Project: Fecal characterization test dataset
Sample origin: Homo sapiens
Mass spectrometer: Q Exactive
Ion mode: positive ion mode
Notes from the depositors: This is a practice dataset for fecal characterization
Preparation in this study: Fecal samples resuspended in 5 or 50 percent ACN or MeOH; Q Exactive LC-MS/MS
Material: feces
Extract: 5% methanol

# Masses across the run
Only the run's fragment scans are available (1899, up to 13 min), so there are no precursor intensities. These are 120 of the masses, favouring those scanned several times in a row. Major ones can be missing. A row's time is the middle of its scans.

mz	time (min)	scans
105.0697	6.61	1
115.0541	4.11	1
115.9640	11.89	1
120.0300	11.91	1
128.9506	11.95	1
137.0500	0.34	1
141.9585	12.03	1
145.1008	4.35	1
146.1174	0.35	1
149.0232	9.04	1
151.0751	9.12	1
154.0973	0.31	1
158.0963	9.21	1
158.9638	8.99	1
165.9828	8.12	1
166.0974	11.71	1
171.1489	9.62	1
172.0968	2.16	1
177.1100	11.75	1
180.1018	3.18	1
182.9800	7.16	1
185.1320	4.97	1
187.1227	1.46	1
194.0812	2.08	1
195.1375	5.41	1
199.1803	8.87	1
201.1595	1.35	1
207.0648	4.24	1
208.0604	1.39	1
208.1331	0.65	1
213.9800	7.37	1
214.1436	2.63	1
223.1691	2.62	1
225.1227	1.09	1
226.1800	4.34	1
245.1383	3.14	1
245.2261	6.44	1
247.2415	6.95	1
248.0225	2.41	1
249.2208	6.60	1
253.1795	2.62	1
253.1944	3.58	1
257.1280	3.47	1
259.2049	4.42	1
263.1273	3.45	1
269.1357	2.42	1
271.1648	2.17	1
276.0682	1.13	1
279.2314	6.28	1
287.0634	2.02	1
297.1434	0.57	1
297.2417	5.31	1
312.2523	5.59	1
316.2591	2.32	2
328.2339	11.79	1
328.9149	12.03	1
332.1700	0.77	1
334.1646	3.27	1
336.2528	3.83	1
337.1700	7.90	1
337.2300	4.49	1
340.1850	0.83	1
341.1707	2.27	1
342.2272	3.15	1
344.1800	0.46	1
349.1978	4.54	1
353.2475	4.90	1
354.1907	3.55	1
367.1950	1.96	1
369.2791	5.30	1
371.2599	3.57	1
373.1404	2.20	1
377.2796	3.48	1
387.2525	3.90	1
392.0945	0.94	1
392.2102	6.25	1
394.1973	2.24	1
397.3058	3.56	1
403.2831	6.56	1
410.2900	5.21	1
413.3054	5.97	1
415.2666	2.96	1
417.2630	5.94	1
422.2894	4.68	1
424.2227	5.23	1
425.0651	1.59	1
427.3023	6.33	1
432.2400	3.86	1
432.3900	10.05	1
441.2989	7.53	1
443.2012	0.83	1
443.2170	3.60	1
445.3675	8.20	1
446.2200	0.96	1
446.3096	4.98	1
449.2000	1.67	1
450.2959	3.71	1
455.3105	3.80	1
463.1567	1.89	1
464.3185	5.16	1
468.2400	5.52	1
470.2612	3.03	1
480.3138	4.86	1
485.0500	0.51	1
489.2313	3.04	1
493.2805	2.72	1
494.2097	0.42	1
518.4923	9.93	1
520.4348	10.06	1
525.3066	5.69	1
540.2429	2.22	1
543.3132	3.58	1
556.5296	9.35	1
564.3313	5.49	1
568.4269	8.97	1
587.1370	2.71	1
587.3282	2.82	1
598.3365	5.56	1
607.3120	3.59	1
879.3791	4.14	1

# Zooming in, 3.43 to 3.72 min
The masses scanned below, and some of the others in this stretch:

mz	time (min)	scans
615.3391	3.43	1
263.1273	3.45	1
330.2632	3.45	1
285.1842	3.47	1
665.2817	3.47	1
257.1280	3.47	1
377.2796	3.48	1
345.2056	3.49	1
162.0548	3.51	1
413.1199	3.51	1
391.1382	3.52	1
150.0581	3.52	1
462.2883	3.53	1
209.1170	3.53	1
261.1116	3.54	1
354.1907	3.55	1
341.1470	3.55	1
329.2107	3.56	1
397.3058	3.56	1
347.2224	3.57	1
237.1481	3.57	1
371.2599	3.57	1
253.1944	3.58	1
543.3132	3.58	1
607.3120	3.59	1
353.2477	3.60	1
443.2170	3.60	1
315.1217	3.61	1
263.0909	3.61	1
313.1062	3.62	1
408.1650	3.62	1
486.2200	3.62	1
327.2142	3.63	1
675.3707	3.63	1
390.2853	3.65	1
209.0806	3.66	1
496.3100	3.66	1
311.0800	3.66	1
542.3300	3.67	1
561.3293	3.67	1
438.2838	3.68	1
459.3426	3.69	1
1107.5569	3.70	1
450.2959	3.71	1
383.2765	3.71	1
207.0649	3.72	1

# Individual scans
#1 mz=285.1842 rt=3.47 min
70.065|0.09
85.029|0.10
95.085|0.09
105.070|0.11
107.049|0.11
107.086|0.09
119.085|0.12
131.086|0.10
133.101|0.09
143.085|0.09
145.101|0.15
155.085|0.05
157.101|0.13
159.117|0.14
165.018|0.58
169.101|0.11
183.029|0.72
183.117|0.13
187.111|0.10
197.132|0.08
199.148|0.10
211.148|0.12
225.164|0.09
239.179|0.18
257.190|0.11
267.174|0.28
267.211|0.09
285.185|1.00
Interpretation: Losses from the precursor: H2O to 267.174, CO to 257.190, CH2O2 to 239.179, C2H4O2 to 225.164. Fragments with one fitting formula: 169.101 C13H13+, 159.117 C12H15+, 157.101 C12H13+, 155.085 C12H11+, 145.101 C11H13+, 143.085 C11H11+, 133.101 C10H13+, 131.086 C10H11+, 119.085 C9H11+, 107.086 C8H11+, 107.049 C7H7O+, 105.070 C8H9+, 95.085 C7H11+, 85.029 C4H5O2+, 70.065 C4H8N+. Formula: undetermined. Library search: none.

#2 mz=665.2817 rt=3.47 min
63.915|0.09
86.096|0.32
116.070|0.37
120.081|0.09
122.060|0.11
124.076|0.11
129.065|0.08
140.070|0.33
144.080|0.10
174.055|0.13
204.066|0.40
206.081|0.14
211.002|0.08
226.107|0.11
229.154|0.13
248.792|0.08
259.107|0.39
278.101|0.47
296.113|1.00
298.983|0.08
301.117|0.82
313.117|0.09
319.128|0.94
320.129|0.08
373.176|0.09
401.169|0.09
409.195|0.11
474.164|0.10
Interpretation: Likely formula C34H40N4O10 ([M+H]+, ion C34H41N4O10+). A better scan would help confirm this. Estimated probability 0.74.
Peaks:
- 474.164: C23H26N2O9+•
- 409.195: C32H25+
- 373.176: C20H25N2O5+
- 319.128: C16H19N2O5+
- 313.117: C17H17N2O4+
- 301.117: C16H17N2O4+
- 296.113: C14H18NO6+
- 278.101: C14H16NO5+
- 259.107: C14H15N2O3+
- 229.154: C11H21N2O3+
- 226.107: C11H16NO4+
- 206.081: C11H12NO3+
- 204.066: C11H10NO3+
- 174.055: C10H8NO2+
- 144.080: C10H10N+
- 140.070: C7H10NO2+
- 124.076: C7H10NO+
- 122.060: C7H8NO+
- 120.081: C8H10N+
- 116.070: C5H10NO2+
- 86.096: C5H12N+

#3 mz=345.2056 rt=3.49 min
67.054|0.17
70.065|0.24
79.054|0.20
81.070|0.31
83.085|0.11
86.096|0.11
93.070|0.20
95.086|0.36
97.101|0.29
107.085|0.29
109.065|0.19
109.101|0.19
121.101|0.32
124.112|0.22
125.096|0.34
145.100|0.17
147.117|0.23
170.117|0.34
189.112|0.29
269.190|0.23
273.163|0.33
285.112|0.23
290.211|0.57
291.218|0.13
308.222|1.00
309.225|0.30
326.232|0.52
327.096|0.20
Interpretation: Fragments with one fitting formula: 170.117 C9H16NO2+, 147.117 C11H15+, 125.096 C8H13O+, 124.112 C8H14N+, 121.101 C9H13+, 109.101 C8H13+, 109.065 C7H9O+, 107.085 C8H11+, 97.101 C7H13+, 95.086 C7H11+, 93.070 C7H9+, 86.096 C5H12N+, 83.085 C6H11+, 81.070 C6H9+, 79.054 C6H7+, 70.065 C4H8N+, 67.054 C5H7+. Commonly read as 70.065 (proline immonium), though other structures fit. Formula: undetermined. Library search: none.

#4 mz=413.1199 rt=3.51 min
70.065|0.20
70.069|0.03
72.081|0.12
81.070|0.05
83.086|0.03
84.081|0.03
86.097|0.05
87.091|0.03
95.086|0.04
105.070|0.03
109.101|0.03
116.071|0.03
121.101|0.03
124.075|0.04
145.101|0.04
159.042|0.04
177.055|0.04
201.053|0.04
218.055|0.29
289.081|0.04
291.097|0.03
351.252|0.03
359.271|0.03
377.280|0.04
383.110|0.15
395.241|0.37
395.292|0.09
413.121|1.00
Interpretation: Losses from the precursor: CH2O to 383.110. Fragments with one fitting formula: 145.101 C11H13+, 124.075 C7H10NO+, 121.101 C9H13+, 116.071 C5H10NO2+, 109.101 C8H13+, 105.070 C8H9+, 95.086 C7H11+, 87.091 C4H11N2+, 86.097 C5H12N+, 84.081 C5H10N+, 83.086 C6H11+, 81.070 C6H9+, 72.081 C4H10N+, 70.065 C4H8N+. Commonly read as 70.065 (proline immonium), though other structures fit. Formula: undetermined. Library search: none.

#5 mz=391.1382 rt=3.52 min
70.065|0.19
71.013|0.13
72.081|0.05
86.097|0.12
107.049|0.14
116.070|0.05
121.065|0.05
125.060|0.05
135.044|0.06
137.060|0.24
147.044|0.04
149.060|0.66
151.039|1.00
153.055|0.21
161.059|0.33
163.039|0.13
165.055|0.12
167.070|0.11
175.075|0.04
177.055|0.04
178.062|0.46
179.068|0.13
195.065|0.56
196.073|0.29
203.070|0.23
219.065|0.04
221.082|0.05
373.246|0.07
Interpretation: Fragments with one fitting formula: 153.055 C8H9O3+, 125.060 C7H9O2+, 121.065 C8H9O+, 107.049 C7H7O+, 86.097 C5H12N+, 72.081 C4H10N+, 71.013 C3H3O2+, 70.065 C4H8N+. Commonly read as 70.065 (proline immonium), though other structures fit. Formula: undetermined. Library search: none.

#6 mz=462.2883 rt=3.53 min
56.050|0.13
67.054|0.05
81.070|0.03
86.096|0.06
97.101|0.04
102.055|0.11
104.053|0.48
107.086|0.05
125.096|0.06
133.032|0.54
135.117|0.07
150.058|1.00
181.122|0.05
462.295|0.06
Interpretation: Ion formula probably C23H44NO6S+. Estimated probability 0.72.
Peaks:
- 181.122: C11H17O2+
- 150.058: C5H12NO2S+
- 135.117: C10H15+
- 133.032: C5H9O2S+
- 125.096: C8H13O+
- 107.086: C8H11+
- 104.053: C4H10NS+
- 102.055: C4H8NO2+
- 97.101: C7H13+
- 86.096: C5H12N+
- 67.054: C5H7+
- 56.050: C3H6N+

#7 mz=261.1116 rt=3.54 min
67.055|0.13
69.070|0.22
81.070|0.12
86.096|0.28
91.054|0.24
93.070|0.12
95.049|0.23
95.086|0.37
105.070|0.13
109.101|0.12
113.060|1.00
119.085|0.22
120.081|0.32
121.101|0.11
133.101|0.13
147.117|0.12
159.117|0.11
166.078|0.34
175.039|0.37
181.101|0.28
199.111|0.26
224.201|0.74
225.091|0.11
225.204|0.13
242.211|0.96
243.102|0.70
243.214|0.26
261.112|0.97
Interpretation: Losses from the precursor: H2O to 243.102, 2 H2O to 225.091. Fragments with one fitting formula: 159.117 C12H15+, 147.117 C11H15+, 133.101 C10H13+, 121.101 C9H13+, 120.081 C8H10N+, 119.085 C9H11+, 113.060 C6H9O2+, 109.101 C8H13+, 105.070 C8H9+, 95.086 C7H11+, 95.049 C6H7O+, 93.070 C7H9+, 91.054 C7H7+, 86.096 C5H12N+, 81.070 C6H9+, 69.070 C5H9+, 67.055 C5H7+. Commonly read as 120.081 (phenylalanine immonium), 91.054 (benzyl or tropylium), 86.096 (leucine or isoleucine immonium), though other structures fit. Formula: undetermined. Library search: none.

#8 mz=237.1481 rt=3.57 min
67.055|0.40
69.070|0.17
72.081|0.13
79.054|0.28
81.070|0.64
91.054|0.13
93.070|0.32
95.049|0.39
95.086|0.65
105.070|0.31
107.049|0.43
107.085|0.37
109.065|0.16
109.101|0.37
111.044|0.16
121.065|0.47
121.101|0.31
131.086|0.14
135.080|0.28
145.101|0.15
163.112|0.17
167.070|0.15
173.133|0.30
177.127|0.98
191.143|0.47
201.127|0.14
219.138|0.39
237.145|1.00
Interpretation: Losses from the precursor: H2O to 219.138, CH2O2 to 191.143, C2H4O2 to 177.127, CH2O2 + H2O to 173.133. Fragments with one fitting formula: 173.133 C13H17+, 163.112 C11H15O+, 145.101 C11H13+, 135.080 C9H11O+, 131.086 C10H11+, 121.101 C9H13+, 121.065 C8H9O+, 111.044 C6H7O2+, 109.101 C8H13+, 109.065 C7H9O+, 107.085 C8H11+, 107.049 C7H7O+, 105.070 C8H9+, 95.086 C7H11+, 95.049 C6H7O+, 93.070 C7H9+, 91.054 C7H7+, 81.070 C6H9+, 79.054 C6H7+, 72.081 C4H10N+, 69.070 C5H9+, 67.055 C5H7+. Formula: undetermined. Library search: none.

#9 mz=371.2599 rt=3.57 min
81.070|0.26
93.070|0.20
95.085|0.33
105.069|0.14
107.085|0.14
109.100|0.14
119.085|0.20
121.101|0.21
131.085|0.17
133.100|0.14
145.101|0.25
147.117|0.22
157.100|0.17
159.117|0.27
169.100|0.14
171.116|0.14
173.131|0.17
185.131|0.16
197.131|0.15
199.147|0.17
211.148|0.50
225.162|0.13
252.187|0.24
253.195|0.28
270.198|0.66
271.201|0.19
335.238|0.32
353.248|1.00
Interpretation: Fragments with one fitting formula: 159.117 C12H15+, 147.117 C11H15+, 145.101 C11H13+, 121.101 C9H13+, 119.085 C9H11+, 95.085 C7H11+, 93.070 C7H9+, 81.070 C6H9+. Formula: undetermined. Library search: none.

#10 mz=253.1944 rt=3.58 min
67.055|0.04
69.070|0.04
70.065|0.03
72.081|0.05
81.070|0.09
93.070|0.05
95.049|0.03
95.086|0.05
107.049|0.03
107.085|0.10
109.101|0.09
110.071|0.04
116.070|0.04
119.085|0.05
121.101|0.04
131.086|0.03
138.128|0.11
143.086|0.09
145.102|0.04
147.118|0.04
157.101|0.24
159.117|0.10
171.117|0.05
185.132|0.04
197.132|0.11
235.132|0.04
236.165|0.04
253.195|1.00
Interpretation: Losses from the precursor: C4H8 to 197.132, C5H8 to 185.132. Fragments with one fitting formula: 171.117 C13H15+, 159.117 C12H15+, 157.101 C12H13+, 145.102 C11H13+, 143.086 C11H11+, 131.086 C10H11+, 121.101 C9H13+, 119.085 C9H11+, 109.101 C8H13+, 107.085 C8H11+, 95.086 C7H11+, 93.070 C7H9+, 81.070 C6H9+, 69.070 C5H9+, 67.055 C5H7+. Formula: undetermined. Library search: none.

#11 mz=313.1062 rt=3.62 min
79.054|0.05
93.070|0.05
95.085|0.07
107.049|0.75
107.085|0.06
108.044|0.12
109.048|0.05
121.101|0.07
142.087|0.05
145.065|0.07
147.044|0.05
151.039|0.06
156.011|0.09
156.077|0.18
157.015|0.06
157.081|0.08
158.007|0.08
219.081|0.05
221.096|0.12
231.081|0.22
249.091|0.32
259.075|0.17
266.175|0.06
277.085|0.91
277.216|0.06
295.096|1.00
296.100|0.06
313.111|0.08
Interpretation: Ion formula probably C18H17O5+. Estimated probability 0.74.
Peaks:
- 313.111: C18H17O5+ (precursor)
- 295.096: C18H15O4+ (loss of H2O)
- 277.085: C18H13O3+ (loss of 2 H2O)
- 259.075: C18H11O2+ (loss of 3 H2O)
- 249.091: C17H13O2+ (loss of CH2O2 + H2O)
- 231.081: C17H11O+
- 221.096: C16H13O+ (loss of C2H4O4)
- 219.081: C16H11O+ (loss of C2H6O4)
- 151.039: C8H7O3+ (loss of C10H10O2)
- 147.044: C9H7O2+ (loss of C9H10O3)
- 145.065: C10H9O+ (loss of C8H8O4)
- 107.085: C8H11+
- 107.049: C7H7O+
- 95.085: C7H11+
- 93.070: C7H9+
- 79.054: C6H7+

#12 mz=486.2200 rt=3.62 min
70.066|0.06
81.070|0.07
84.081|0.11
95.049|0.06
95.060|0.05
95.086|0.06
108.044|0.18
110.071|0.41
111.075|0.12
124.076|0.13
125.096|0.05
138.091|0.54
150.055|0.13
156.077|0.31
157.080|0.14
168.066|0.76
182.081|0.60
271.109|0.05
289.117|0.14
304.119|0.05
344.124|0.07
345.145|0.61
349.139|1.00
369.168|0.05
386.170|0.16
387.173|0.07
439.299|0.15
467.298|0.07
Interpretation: Fragments with one fitting formula: 168.066 C8H10NO3+, 156.077 C6H10N3O2+, 138.091 C8H12NO+, 124.076 C7H10NO+, 110.071 C5H8N3+, 108.044 C6H6NO+, 95.086 C7H11+, 95.049 C6H7O+, 84.081 C5H10N+, 81.070 C6H9+, 70.066 C4H8N+. Commonly read as 110.071 (histidine immonium), though other structures fit. Tentative formulas, best first: C23H33N3NaO7+, score 0.17. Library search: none.

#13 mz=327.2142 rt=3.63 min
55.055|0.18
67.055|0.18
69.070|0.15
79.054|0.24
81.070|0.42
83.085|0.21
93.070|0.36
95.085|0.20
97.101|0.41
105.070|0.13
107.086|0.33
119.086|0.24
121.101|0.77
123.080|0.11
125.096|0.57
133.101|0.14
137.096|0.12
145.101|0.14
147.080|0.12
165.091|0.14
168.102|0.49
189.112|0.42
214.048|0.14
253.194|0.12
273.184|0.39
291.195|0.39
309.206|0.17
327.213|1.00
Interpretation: Losses from the precursor: 2 H2O to 291.195. Fragments with one fitting formula: 145.101 C11H13+, 133.101 C10H13+, 125.096 C8H13O+, 123.080 C8H11O+, 121.101 C9H13+, 119.086 C9H11+, 107.086 C8H11+, 105.070 C8H9+, 97.101 C7H13+, 95.085 C7H11+, 93.070 C7H9+, 83.085 C6H11+, 81.070 C6H9+, 79.054 C6H7+, 69.070 C5H9+, 67.055 C5H7+, 55.055 C4H7+. Formula: undetermined. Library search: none.

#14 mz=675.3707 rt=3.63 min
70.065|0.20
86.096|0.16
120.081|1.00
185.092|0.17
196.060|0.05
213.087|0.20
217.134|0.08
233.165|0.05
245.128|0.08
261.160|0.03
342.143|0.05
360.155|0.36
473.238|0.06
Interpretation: Likely formula C33H50N6O9 ([M+H]+, ion C33H51N6O9+). Estimated probability 0.98.
Peaks:
- 473.238: C24H33N4O6+
- 360.155: C18H22N3O5+
- 245.128: C14H17N2O2+
- 233.165: C14H21N2O+
- 217.134: C13H17N2O+
- 213.087: C9H13N2O4+
- 196.060: C9H10NO4+
- 185.092: C8H13N2O3+
- 120.081: C8H10N+
- 86.096: C5H12N+
- 70.065: C4H8N+

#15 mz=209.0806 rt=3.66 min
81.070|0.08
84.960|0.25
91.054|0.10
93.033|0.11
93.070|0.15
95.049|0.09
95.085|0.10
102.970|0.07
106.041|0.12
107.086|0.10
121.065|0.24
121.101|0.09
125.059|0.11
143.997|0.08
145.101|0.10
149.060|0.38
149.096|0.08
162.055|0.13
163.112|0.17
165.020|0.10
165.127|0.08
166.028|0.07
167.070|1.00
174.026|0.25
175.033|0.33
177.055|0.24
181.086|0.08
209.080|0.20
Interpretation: The ion is C11H13O4+. Estimated probability 1.00.
Peaks:
- 209.080: C11H13O4+ (precursor)
- 181.086: C10H13O3+ (loss of CO)
- 177.055: C10H9O3+ (loss of CH4O)
- 167.070: C9H11O3+ (loss of C2H2O)
- 149.060: C9H9O2+ (loss of C2H4O2)
- 125.059: C7H9O2+ (loss of C4H4O2)
- 121.101: C9H13+ (loss of C2O4)
- 121.065: C8H9O+ (loss of C3H4O3)
- 107.086: C8H11+ (loss of C3H2O4)
- 106.041: C7H6O+•
- 95.085: C7H11+ (loss of C4H2O4)
- 95.049: C6H7O+ (loss of C5H6O3)
- 93.070: C7H9+ (loss of C4H4O4)
- 93.033: C6H5O+ (loss of C5H8O3)
- 91.054: C7H7+ (loss of C4H6O4)
- 81.070: C6H9+ (loss of C5H4O4)

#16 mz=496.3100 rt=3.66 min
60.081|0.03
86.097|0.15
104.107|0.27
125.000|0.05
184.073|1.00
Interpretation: Fragments with one fitting formula: 104.107 C5H14NO+, 86.097 C5H12N+. Commonly read as 104.107 (choline), though other structures fit. Formula: undetermined. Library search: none.

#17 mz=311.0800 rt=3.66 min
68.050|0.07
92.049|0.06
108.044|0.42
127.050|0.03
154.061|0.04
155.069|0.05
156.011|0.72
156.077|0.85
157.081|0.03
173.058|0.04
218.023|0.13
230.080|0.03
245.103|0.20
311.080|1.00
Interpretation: [M+H]+, C12H14N4O4S, COc1cc(NS(=O)(=O)c2ccc(N)cc2)nc(OC)n1, Sulfadimethoxine [level 2] Could also be Sulfadoxine (COc1ncnc(NS(=O)(=O)c2ccc(N)cc2)c1OC).
Peaks:
- 311.080: C12H15N4O4S+ (precursor)
- 245.103: C12H13N4O2+ (loss of H2O2S)
- 218.023: C6H8N3O4S+ (loss of C6H7N)
- 156.077: C6H10N3O2+ (loss of C6H5NO2S)
- 156.011: C6H6NO2S+ (loss of C6H9N3O2)
- 154.061: C6H8N3O2+ (loss of C6H7NO2S)
- 127.050: C5H7N2O2+ (loss of C7H8N2O2S)
- 108.044: C6H6NO+
- 92.049: C6H6N+

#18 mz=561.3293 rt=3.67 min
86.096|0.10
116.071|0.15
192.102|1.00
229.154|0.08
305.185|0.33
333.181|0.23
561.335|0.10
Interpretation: Ion formula probably C29H45N4O7+. Estimated probability 0.62.
Peaks:
- 561.335: C29H45N4O7+ (precursor)
- 333.181: C18H25N2O4+
- 305.185: C17H25N2O3+
- 229.154: C11H21N2O3+
- 192.102: C11H14NO2+
- 116.071: C5H10NO2+
- 86.096: C5H12N+

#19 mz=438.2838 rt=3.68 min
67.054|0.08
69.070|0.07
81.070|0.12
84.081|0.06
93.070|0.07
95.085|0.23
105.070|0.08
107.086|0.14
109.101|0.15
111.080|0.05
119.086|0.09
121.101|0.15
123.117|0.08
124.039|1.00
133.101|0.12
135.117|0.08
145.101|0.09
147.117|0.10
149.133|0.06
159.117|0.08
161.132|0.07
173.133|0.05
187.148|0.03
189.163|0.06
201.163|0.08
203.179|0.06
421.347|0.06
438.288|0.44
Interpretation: Tentative formulas, best first: C24H40NO6+, score 0.86. If C24H40NO6+: assigned ions: 203.179 C15H23+, 201.163 C15H21+, 189.163 C14H21+, 173.133 C13H17+, 161.132 C12H17+, 159.117 C12H15+, 149.133 C11H17+, 147.117 C11H15+, 145.101 C11H13+, 135.117 C10H15+, 133.101 C10H13+, 123.117 C9H15+, 121.101 C9H13+, 119.086 C9H11+, 111.080 C7H11O+, 109.101 C8H13+, 107.086 C8H11+, 105.070 C8H9+, 95.085 C7H11+, 93.070 C7H9+, 81.070 C6H9+, 69.070 C5H9+, 67.054 C5H7+. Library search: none.

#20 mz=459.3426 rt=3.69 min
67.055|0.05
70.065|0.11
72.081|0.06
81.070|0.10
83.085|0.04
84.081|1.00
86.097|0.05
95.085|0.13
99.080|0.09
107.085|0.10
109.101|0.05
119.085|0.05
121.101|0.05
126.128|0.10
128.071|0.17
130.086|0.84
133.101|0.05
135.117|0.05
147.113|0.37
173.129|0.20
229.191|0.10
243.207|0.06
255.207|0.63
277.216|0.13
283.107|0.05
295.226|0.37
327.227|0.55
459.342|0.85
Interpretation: Likely formula C24H46N2O6 ([M+H]+, ion C24H47N2O6+). Estimated probability 0.74. Likely class: Carboxylic acids and derivatives.
Peaks:
- 459.342: C24H47N2O6+ (precursor)
- 327.227: C17H31N2O4+ (loss of C7H16O2)
- 295.226: C18H31O3+ (loss of C6H16N2O3)
- 255.207: C14H27N2O2+
- 243.207: C13H27N2O2+
- 229.191: C12H25N2O2+
- 173.129: C8H17N2O2+
- 147.113: C6H15N2O2+
- 135.117: C10H15+
- 133.101: C10H13+
- 130.086: C6H12NO2+
- 128.071: C6H10NO2+
- 126.128: C8H16N+
- 121.101: C9H13+
- 119.085: C9H11+
- 109.101: C8H13+
- 107.085: C8H11+
- 99.080: C6H11O+
- 95.085: C7H11+
- 86.097: C5H12N+
- 84.081: C5H10N+
- 83.085: C6H11+
- 81.070: C6H9+
- 72.081: C4H10N+
- 70.065: C4H8N+
- 67.055: C5H7+

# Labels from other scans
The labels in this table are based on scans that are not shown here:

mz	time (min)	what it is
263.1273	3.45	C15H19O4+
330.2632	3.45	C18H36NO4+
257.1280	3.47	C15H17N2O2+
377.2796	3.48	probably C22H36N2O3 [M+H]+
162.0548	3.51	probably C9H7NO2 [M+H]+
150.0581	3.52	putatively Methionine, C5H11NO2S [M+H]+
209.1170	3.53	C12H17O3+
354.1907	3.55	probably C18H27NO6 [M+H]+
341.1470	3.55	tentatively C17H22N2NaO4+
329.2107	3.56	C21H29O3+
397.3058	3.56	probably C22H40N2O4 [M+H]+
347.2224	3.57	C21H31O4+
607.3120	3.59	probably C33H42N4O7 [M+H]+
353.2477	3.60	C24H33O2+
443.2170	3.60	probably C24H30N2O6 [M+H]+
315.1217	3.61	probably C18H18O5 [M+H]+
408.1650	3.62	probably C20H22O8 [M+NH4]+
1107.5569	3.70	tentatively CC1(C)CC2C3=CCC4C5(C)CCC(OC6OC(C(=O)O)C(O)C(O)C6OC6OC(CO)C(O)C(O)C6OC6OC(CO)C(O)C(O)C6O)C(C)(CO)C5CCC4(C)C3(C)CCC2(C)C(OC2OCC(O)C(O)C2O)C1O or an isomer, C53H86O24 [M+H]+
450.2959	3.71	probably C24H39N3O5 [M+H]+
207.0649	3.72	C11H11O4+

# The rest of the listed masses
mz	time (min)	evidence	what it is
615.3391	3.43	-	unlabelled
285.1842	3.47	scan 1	unlabelled
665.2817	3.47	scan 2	probably C34H40N4O10 [M+H]+
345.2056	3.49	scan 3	unlabelled
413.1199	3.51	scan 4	unlabelled
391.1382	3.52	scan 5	unlabelled
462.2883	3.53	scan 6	tentatively C23H44NO6S+
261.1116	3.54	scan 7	unlabelled
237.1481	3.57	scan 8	unlabelled
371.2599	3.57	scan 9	unlabelled
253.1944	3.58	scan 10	unlabelled
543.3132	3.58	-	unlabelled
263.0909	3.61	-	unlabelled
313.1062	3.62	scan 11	tentatively C18H17O5+
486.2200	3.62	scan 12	unlabelled
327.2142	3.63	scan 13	unlabelled
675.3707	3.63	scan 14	probably C33H50N6O9 [M+H]+
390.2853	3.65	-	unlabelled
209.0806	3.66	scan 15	C11H13O4+
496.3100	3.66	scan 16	unlabelled
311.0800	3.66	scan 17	putatively Sulfadimethoxine or an isomer, C12H14N4O4S [M+H]+, often an added standard
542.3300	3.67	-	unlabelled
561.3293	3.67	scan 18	tentatively C29H45N4O7+
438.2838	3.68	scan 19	unlabelled
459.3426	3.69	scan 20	probably C24H46N2O6 [M+H]+
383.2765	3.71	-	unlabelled